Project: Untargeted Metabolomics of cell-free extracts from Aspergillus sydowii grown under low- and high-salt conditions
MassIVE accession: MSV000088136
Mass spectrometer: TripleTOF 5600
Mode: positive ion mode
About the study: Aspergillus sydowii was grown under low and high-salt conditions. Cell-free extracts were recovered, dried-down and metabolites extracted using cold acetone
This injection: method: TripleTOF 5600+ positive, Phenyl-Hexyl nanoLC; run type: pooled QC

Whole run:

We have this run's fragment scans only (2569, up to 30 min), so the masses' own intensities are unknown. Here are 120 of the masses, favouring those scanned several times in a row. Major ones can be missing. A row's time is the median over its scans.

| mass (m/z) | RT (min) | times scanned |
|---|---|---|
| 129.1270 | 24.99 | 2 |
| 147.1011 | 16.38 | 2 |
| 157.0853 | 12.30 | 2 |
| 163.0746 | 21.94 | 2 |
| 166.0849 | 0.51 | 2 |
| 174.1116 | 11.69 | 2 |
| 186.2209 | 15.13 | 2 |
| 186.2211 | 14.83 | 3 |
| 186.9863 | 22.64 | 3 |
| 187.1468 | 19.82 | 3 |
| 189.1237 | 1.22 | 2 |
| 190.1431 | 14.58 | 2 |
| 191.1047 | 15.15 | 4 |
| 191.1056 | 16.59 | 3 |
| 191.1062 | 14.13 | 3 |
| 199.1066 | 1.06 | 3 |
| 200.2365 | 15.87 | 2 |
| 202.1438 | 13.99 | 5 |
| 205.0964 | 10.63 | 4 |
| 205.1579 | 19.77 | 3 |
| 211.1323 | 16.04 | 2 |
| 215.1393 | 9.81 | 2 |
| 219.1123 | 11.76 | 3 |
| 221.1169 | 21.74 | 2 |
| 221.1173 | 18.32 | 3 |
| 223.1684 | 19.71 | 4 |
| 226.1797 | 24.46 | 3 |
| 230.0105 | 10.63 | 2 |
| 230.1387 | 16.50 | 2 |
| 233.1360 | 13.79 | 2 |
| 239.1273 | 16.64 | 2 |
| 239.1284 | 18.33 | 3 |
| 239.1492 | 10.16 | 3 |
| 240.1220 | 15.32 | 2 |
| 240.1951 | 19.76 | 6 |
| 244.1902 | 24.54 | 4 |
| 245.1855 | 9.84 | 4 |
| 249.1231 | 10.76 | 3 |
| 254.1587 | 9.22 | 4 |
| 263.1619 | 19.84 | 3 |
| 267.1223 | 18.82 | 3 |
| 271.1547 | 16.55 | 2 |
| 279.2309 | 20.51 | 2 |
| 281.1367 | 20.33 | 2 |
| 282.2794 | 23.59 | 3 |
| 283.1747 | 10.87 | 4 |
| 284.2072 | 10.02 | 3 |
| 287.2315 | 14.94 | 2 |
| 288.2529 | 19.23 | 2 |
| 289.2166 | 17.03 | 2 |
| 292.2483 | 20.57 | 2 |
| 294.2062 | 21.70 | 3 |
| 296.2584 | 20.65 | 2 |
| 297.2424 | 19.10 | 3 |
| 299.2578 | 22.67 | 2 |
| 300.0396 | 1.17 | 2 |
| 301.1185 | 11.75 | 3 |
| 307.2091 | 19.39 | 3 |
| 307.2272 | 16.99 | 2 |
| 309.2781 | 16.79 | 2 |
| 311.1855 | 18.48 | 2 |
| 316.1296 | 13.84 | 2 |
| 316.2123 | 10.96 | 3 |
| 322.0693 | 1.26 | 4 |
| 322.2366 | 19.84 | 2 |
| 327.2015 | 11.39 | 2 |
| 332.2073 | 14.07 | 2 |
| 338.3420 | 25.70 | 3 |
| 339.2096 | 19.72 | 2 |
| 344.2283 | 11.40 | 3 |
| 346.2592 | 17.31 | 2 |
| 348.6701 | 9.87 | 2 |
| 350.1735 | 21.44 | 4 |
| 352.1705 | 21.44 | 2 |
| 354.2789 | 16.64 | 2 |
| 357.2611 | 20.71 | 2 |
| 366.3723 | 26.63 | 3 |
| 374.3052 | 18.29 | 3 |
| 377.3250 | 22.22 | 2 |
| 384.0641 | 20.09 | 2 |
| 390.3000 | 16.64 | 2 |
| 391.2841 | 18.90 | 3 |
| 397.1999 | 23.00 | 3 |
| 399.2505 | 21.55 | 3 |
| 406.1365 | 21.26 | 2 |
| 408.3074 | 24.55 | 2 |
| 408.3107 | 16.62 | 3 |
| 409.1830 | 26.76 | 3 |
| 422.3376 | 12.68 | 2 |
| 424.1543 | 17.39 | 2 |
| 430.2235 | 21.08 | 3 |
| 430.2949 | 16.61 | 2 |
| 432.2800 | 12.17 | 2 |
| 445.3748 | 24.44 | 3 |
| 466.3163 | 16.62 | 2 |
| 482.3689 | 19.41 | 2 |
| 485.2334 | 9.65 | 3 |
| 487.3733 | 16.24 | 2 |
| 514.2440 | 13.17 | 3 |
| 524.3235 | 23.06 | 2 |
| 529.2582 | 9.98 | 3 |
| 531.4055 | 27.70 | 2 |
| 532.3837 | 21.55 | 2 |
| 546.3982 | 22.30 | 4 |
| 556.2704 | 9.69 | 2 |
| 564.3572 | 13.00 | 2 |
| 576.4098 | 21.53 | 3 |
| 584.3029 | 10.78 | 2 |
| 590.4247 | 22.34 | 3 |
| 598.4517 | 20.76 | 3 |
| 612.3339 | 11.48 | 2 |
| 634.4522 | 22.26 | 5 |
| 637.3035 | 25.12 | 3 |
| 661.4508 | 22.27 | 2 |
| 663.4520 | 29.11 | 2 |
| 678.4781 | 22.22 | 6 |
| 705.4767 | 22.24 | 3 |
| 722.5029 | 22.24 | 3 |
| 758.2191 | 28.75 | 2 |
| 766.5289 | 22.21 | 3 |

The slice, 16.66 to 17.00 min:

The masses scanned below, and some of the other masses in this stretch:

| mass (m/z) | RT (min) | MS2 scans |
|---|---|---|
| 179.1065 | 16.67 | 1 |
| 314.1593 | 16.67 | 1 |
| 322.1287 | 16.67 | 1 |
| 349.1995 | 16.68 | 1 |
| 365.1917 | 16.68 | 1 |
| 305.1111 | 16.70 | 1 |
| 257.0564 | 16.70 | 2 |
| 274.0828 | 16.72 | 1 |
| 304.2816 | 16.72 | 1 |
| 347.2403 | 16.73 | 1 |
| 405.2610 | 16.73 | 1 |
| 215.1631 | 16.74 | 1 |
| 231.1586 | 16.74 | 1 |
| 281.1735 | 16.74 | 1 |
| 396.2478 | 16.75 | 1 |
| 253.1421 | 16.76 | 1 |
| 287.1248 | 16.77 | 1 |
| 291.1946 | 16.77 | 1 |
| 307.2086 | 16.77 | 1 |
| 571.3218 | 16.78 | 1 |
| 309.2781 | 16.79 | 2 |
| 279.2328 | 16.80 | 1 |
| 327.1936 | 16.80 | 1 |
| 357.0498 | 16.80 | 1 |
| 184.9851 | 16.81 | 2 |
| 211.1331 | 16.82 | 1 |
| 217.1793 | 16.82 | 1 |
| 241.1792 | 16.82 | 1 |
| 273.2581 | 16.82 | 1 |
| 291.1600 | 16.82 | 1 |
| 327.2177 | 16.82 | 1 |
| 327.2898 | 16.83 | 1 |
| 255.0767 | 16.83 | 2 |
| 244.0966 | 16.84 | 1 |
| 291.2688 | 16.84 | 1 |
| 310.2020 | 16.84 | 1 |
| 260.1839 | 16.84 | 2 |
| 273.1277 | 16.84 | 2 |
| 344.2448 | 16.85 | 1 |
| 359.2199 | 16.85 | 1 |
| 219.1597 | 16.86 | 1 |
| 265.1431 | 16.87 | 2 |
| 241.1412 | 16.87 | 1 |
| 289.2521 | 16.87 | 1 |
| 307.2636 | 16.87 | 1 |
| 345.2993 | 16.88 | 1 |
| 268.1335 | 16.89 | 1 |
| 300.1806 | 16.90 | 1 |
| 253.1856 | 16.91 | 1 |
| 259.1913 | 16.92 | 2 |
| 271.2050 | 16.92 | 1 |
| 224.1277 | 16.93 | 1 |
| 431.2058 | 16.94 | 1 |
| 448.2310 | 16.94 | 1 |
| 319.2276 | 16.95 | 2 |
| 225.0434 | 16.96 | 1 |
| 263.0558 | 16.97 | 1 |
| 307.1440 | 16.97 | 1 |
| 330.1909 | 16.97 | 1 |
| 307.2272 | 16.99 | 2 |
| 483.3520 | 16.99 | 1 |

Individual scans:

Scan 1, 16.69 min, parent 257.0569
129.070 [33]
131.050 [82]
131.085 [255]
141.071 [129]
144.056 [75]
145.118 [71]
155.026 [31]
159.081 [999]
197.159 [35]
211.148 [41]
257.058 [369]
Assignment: Tentative formulas, best first: C11H14O5P+, score 0.50; C12H14ClO4+, score 0.19. If right, neutral C11H13O5P, [M+H]+. Under C11H14O5P+: fragments: 159.081 C11H11O+, 141.071 C11H9+, 131.085 C10H11+, 131.050 C9H7O+. Mass differences fit H3PO4 to 159.081.

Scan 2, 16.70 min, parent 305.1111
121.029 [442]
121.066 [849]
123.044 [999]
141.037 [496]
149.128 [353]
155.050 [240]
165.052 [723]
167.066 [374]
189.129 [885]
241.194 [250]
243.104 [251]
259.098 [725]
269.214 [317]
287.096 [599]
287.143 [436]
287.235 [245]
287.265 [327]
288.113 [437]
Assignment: Tentative formulas, best first: C15H17N2O5+, score 0.08. Low-mass fragments fit 149.128 C6H17N2O2+.

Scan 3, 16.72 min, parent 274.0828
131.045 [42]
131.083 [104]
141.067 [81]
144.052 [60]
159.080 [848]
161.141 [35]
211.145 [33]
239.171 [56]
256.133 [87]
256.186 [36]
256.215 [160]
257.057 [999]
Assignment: Tentative formulas, best first: C13H12N3O4+, score 0.72. If right, neutral C13H11N3O4, [M+H]+. Under C13H12N3O4+: assigned product ions: 257.057 C13H9N2O4+, 159.080 C11H11O+, 131.045 C4H7N2O3+. Mass differences fit NH3 to 257.057.

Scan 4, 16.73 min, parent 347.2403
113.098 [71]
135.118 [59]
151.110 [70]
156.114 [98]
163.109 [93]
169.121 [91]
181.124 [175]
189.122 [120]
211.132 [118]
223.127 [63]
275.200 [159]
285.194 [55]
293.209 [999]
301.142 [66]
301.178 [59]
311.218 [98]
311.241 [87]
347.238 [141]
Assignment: Best ion formula, uncertain: C18H35O6+. Another ion of the same compound would help confirm this.
Assigned peaks: 113.098 = C7H13O+; 135.118 = C10H15+; 181.124 = C11H17O2+; 275.200 = C18H27O2+; 293.209 = C18H29O3+ (loss of 3 H2O)

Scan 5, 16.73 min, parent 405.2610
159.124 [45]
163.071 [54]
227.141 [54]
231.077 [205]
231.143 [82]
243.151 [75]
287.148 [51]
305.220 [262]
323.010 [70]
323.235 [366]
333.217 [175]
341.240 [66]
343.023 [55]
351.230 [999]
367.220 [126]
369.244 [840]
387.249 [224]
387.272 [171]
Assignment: C24H37O5+; most likely C24H36O5 as [M+H]+. No structure assigned. Likely class: Steroids and steroid derivatives.
Assigned peaks: 323.235 = C23H31O+; 351.230 = C24H31O2+ (loss of 3 H2O); 369.244 = C24H33O3+ (loss of 2 H2O)

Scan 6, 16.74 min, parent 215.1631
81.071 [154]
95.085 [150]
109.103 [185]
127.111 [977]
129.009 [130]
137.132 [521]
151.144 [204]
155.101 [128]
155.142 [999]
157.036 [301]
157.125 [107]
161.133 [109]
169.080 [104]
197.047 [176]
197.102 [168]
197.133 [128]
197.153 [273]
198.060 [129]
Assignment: The ion is C12H23O3+. A better scan would help confirm this.

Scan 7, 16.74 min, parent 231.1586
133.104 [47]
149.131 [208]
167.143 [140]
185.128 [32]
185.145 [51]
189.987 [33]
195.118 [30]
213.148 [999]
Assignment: The ion is C12H23O4+. Another ion of the same compound would help confirm this.
Assigned peaks: 149.131 = C11H17+; 167.143 = C11H19O+ (loss of CH2O2 + H2O); 213.148 = C12H21O3+ (loss of H2O)

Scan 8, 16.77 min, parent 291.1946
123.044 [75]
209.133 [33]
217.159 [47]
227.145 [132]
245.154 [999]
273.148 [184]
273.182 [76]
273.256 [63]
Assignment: The ion is C18H27O3+.
Assigned peaks: 123.044 = C7H7O2+; 217.159 = C15H21O+ (loss of C3H6O2); 227.145 = C16H19O+; 245.154 = C16H21O2+ (loss of C2H6O)

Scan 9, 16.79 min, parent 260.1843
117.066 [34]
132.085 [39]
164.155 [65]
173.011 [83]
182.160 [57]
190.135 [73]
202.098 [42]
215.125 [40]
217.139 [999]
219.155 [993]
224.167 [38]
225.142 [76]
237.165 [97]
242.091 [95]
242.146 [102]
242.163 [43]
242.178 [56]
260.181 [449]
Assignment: Best ion formula, uncertain: C13H26NO4+. Another ion of the same compound would help confirm this. Much of the strong signal is not assigned to this ion.

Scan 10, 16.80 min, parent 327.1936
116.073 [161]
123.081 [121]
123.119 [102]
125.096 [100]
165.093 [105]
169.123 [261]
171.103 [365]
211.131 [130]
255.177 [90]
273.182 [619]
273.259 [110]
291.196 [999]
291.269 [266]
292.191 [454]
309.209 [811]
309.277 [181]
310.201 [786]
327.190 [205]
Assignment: Best ion formula, uncertain: C19H28NaO3+.

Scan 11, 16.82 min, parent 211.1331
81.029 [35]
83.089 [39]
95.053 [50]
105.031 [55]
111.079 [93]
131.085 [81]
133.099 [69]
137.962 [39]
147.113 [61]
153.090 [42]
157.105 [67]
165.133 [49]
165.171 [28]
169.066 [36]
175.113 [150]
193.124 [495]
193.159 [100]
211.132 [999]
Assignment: C12H19O3+; most likely C12H18O3 as [M+H]+. No structure assigned.
Assigned peaks: 131.085 = C10H11+; 175.113 = C12H15O+ (loss of 2 H2O); 193.124 = C12H17O2+ (loss of H2O); 211.132 = C12H19O3+ precursor
Structure candidates for C12H18O3 [M+H]+, most likely first: Jasmonic acid, CCC=CCC1C(=O)CCC1CC(=O)O, p=0.07; CC1C(=O)CCC2(C)C(=O)CCCC12O, p=0.05; 3-(1-hydroxy-2,2,3-trimethylcyclopentyl)-2H-furan-5-one, CC1CCC(O)(C2=CC(=O)OC2)C1(C)C, p=0.03; something else, p=0.85

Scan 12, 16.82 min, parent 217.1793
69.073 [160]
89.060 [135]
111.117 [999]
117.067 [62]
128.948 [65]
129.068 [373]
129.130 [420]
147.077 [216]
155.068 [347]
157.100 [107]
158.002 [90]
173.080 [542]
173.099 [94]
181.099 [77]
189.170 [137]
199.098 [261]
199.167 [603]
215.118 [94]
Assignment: Best ion formula, uncertain: C12H25O3+. Another ion of the same compound would help confirm this.

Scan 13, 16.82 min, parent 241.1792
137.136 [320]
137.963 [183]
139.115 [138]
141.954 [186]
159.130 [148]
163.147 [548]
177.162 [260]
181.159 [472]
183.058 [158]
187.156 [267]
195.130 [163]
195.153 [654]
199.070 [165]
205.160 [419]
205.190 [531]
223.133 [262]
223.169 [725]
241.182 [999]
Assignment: Best ion formula, uncertain: C14H25O3+.

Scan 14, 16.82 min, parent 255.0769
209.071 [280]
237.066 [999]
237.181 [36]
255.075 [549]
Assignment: C14H11N2O3+; most likely C14H10N2O3 as [M+H]+. No structure assigned.
Assigned peaks: 209.071 = C13H9N2O+ (loss of CH2O2); 237.066 = C14H9N2O2+ (loss of H2O); 255.075 = C14H11N2O3+ precursor
Structure candidates for C14H10N2O3 [M+H]+, most likely first: 6-(hydroxymethyl)phenazine-1-carboxylic acid, O=C(O)c1cccc2nc3c(CO)cccc3nc12, p=0.23; something else, p=0.77

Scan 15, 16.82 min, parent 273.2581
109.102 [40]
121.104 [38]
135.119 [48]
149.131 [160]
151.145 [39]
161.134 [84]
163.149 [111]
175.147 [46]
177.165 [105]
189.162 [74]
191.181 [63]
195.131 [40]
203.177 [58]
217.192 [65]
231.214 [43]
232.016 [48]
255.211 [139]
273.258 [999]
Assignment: The ion is C20H33+.

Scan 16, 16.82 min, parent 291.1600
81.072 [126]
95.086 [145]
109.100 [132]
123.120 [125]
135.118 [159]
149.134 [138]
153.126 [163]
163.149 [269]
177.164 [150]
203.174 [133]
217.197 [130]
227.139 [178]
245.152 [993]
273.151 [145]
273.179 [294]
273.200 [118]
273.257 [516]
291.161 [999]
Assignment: The ion is C17H23O4+. A better scan would help confirm this.

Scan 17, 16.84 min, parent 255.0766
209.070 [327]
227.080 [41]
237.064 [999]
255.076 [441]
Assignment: C14H11N2O3+; most likely C14H10N2O3 as [M+H]+. No structure assigned.
Assigned peaks: 209.070 = C13H9N2O+ (loss of CH2O2); 227.080 = C13H11N2O2+ (loss of CO); 237.064 = C14H9N2O2+ (loss of H2O); 255.076 = C14H11N2O3+ precursor
Structure candidates for C14H10N2O3 [M+H]+, most likely first: 6-(hydroxymethyl)phenazine-1-carboxylic acid, O=C(O)c1cccc2nc3c(CO)cccc3nc12, p=0.23; something else, p=0.77

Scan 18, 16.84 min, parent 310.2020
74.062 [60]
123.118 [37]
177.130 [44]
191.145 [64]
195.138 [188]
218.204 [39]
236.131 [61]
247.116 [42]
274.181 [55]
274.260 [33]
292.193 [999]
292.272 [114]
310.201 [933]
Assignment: The ion is C17H28NO4+.
Assigned peaks: 74.062 = C3H8NO+; 177.130 = C12H17O+; 191.145 = C13H19O+; 195.138 = C12H19O2+; 236.131 = C13H18NO3+ (loss of C4H10O); 274.181 = C17H24NO2+ (loss of 2 H2O); 292.193 = C17H26NO3+ (loss of H2O); 310.201 = C17H28NO4+ precursor

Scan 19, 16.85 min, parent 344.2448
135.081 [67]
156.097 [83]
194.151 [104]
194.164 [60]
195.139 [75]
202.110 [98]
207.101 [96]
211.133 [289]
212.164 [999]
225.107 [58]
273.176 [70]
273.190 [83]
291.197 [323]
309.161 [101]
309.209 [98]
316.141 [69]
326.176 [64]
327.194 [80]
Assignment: Best ion formula, uncertain: C18H34NO5+. A better scan would help confirm this.
Assigned peaks: 135.081 = C9H11O+; 195.139 = C12H19O2+; 202.110 = C9H16NO4+; 211.133 = C12H19O3+; 212.164 = C12H22NO2+; 291.197 = C18H27O3+ (loss of 2 H2O + NH3); 309.209 = C18H29O4+ (loss of H2O + NH3)

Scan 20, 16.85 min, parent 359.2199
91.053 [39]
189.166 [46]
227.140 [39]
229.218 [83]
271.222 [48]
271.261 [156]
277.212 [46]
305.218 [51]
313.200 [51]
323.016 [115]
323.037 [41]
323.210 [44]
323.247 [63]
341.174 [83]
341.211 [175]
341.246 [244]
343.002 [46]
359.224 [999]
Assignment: Mass differences fit H2O to 341.211, HCl to 323.247.

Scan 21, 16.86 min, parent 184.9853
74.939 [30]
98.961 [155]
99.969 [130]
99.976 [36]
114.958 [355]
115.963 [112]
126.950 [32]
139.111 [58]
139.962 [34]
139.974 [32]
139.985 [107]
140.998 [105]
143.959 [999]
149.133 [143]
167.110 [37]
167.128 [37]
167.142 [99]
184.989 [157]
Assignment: Likely inorganic or metal-containing ion.

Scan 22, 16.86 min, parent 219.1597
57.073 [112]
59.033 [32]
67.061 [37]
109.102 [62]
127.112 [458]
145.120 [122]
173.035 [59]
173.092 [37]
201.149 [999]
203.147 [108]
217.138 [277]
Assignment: A weak lead: MG 8:0, C11H22O4, [M+H]+.
Assigned peaks: 109.102 = C8H13+; 127.112 = C8H15O+ (loss of C3H8O3); 201.149 = C11H21O3+ (loss of H2O)

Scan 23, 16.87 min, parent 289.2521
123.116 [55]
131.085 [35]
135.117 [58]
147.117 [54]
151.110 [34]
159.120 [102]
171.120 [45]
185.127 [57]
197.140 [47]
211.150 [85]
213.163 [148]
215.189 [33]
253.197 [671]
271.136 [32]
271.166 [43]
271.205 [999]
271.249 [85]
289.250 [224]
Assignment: Best ion formula, uncertain: C20H33O+. A better scan would help confirm this. Much of the strong signal is not assigned to this ion.

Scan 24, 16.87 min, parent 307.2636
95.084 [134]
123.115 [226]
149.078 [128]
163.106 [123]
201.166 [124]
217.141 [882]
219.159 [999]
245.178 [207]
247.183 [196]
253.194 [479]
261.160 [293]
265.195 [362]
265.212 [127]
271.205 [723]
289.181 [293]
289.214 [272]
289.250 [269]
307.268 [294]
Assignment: The ion is C20H35O2+. A better scan would help confirm this. Much of the strong signal is not assigned to this ion.

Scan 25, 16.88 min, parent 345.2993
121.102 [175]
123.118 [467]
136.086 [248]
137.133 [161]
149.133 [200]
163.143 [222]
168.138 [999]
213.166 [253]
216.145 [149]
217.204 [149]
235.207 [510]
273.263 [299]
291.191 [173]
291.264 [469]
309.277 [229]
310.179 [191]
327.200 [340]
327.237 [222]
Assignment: Low-mass fragments fit 137.133 C10H17+, 123.118 C9H15+, 121.102 C9H13+.

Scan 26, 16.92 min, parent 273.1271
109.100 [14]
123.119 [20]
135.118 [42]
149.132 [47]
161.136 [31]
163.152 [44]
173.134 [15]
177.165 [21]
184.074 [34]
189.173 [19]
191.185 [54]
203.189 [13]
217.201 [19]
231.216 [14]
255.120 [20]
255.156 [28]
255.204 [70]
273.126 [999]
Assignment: Mass differences fit H2O to 255.120. Low-mass fragments fit 135.118 C10H15+.

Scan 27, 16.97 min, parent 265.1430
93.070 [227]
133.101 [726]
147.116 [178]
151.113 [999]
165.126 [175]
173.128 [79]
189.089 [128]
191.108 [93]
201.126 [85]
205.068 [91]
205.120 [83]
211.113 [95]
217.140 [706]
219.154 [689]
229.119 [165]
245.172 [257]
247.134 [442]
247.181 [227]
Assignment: C15H21O4+; most likely C15H20O4 as [M+H]+. No structure assigned.
Assigned peaks: 93.070 = C7H9+; 133.101 = C10H13+; 147.116 = C11H15+; 151.113 = C10H15O+; 165.126 = C11H17O+; 191.108 = C12H15O2+ (loss of C3H6O2); 201.126 = C14H17O+ (loss of CH2O2 + H2O); 211.113 = C15H15O+ (loss of 3 H2O); 247.134 = C15H19O3+ (loss of H2O)

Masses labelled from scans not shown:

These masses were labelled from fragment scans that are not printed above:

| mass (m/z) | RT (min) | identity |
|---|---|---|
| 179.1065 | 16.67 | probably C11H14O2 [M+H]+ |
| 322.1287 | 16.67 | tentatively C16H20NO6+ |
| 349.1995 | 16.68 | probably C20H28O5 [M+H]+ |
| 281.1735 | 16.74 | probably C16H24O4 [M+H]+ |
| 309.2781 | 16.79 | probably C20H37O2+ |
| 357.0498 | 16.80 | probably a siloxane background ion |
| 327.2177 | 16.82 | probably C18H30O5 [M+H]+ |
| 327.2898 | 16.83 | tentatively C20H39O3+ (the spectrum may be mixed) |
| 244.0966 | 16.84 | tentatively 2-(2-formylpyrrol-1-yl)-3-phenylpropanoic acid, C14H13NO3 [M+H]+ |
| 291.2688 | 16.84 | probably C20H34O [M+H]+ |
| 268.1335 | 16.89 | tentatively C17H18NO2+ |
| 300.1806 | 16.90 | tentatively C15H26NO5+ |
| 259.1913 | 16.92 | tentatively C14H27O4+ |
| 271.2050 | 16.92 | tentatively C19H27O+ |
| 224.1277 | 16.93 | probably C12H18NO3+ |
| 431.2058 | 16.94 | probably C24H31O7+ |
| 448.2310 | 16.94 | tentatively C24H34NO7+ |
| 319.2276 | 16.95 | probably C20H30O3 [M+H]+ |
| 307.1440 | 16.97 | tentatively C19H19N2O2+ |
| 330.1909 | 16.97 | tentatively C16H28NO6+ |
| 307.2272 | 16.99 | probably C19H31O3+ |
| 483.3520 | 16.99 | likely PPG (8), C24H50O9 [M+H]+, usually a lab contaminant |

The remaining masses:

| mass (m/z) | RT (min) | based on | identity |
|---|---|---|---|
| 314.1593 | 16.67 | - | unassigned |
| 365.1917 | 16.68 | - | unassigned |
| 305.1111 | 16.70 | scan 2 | unassigned |
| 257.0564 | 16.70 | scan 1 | unassigned |
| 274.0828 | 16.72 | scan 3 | unassigned |
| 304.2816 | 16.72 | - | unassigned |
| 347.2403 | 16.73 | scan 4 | tentatively C18H35O6+ |
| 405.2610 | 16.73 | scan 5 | probably C24H36O5 [M+H]+ |
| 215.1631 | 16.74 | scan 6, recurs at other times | probably C12H23O3+ (perhaps background, or a peak's tail) |
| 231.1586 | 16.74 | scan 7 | probably C12H23O4+ |
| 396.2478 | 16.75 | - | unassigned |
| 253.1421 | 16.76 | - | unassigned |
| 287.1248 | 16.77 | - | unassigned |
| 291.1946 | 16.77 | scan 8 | C18H27O3+ |
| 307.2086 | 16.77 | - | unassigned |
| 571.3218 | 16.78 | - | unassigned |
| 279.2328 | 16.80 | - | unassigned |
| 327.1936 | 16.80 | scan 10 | tentatively C19H28NaO3+ |
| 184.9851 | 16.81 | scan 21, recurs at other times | probably an inorganic or metal-containing ion (perhaps background, or a peak's tail) |
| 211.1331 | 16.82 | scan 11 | probably C12H18O3 [M+H]+ |
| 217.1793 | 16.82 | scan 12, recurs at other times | tentatively C12H25O3+ (perhaps background, or a peak's tail) |
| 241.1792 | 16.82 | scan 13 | tentatively C14H25O3+ |
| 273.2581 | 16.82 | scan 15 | probably C20H33+ |
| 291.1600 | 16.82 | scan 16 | probably C17H23O4+ |
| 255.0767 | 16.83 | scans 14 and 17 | probably C14H10N2O3 [M+H]+ |
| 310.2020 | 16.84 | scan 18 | C17H28NO4+ |
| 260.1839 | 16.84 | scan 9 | tentatively C13H26NO4+ (the spectrum may be mixed) |
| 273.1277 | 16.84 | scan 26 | unassigned |
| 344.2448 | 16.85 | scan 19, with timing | probably [M+NH4]+ of the molecule that gives 327.2177 (C18H30O5) |
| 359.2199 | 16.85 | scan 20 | unassigned |
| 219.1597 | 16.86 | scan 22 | tentatively MG 8:0, C11H22O4 [M+H]+ |
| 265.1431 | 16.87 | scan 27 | probably C15H20O4 [M+H]+ |
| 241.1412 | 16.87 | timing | probably [M+Na]+ of the molecule that gives 219.1597 (tentatively MG 8:0) |
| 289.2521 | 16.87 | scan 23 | tentatively C20H33O+ (the spectrum may be mixed) |
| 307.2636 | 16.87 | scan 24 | probably C20H35O2+ (the spectrum may be mixed) |
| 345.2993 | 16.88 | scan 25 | unassigned |
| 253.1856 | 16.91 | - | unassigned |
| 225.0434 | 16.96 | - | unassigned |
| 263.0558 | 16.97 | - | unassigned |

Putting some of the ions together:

- At 16.82 min, 2 masses probably come from one molecule, C18H30O5: 327.2177 [M+H]+ and 344.2448 [M+NH4]+.
- At 16.86 min, 2 masses probably come from one molecule, tentatively MG 8:0 (C11H22O4): 219.1597 [M+H]+ and 241.1412 [M+Na]+.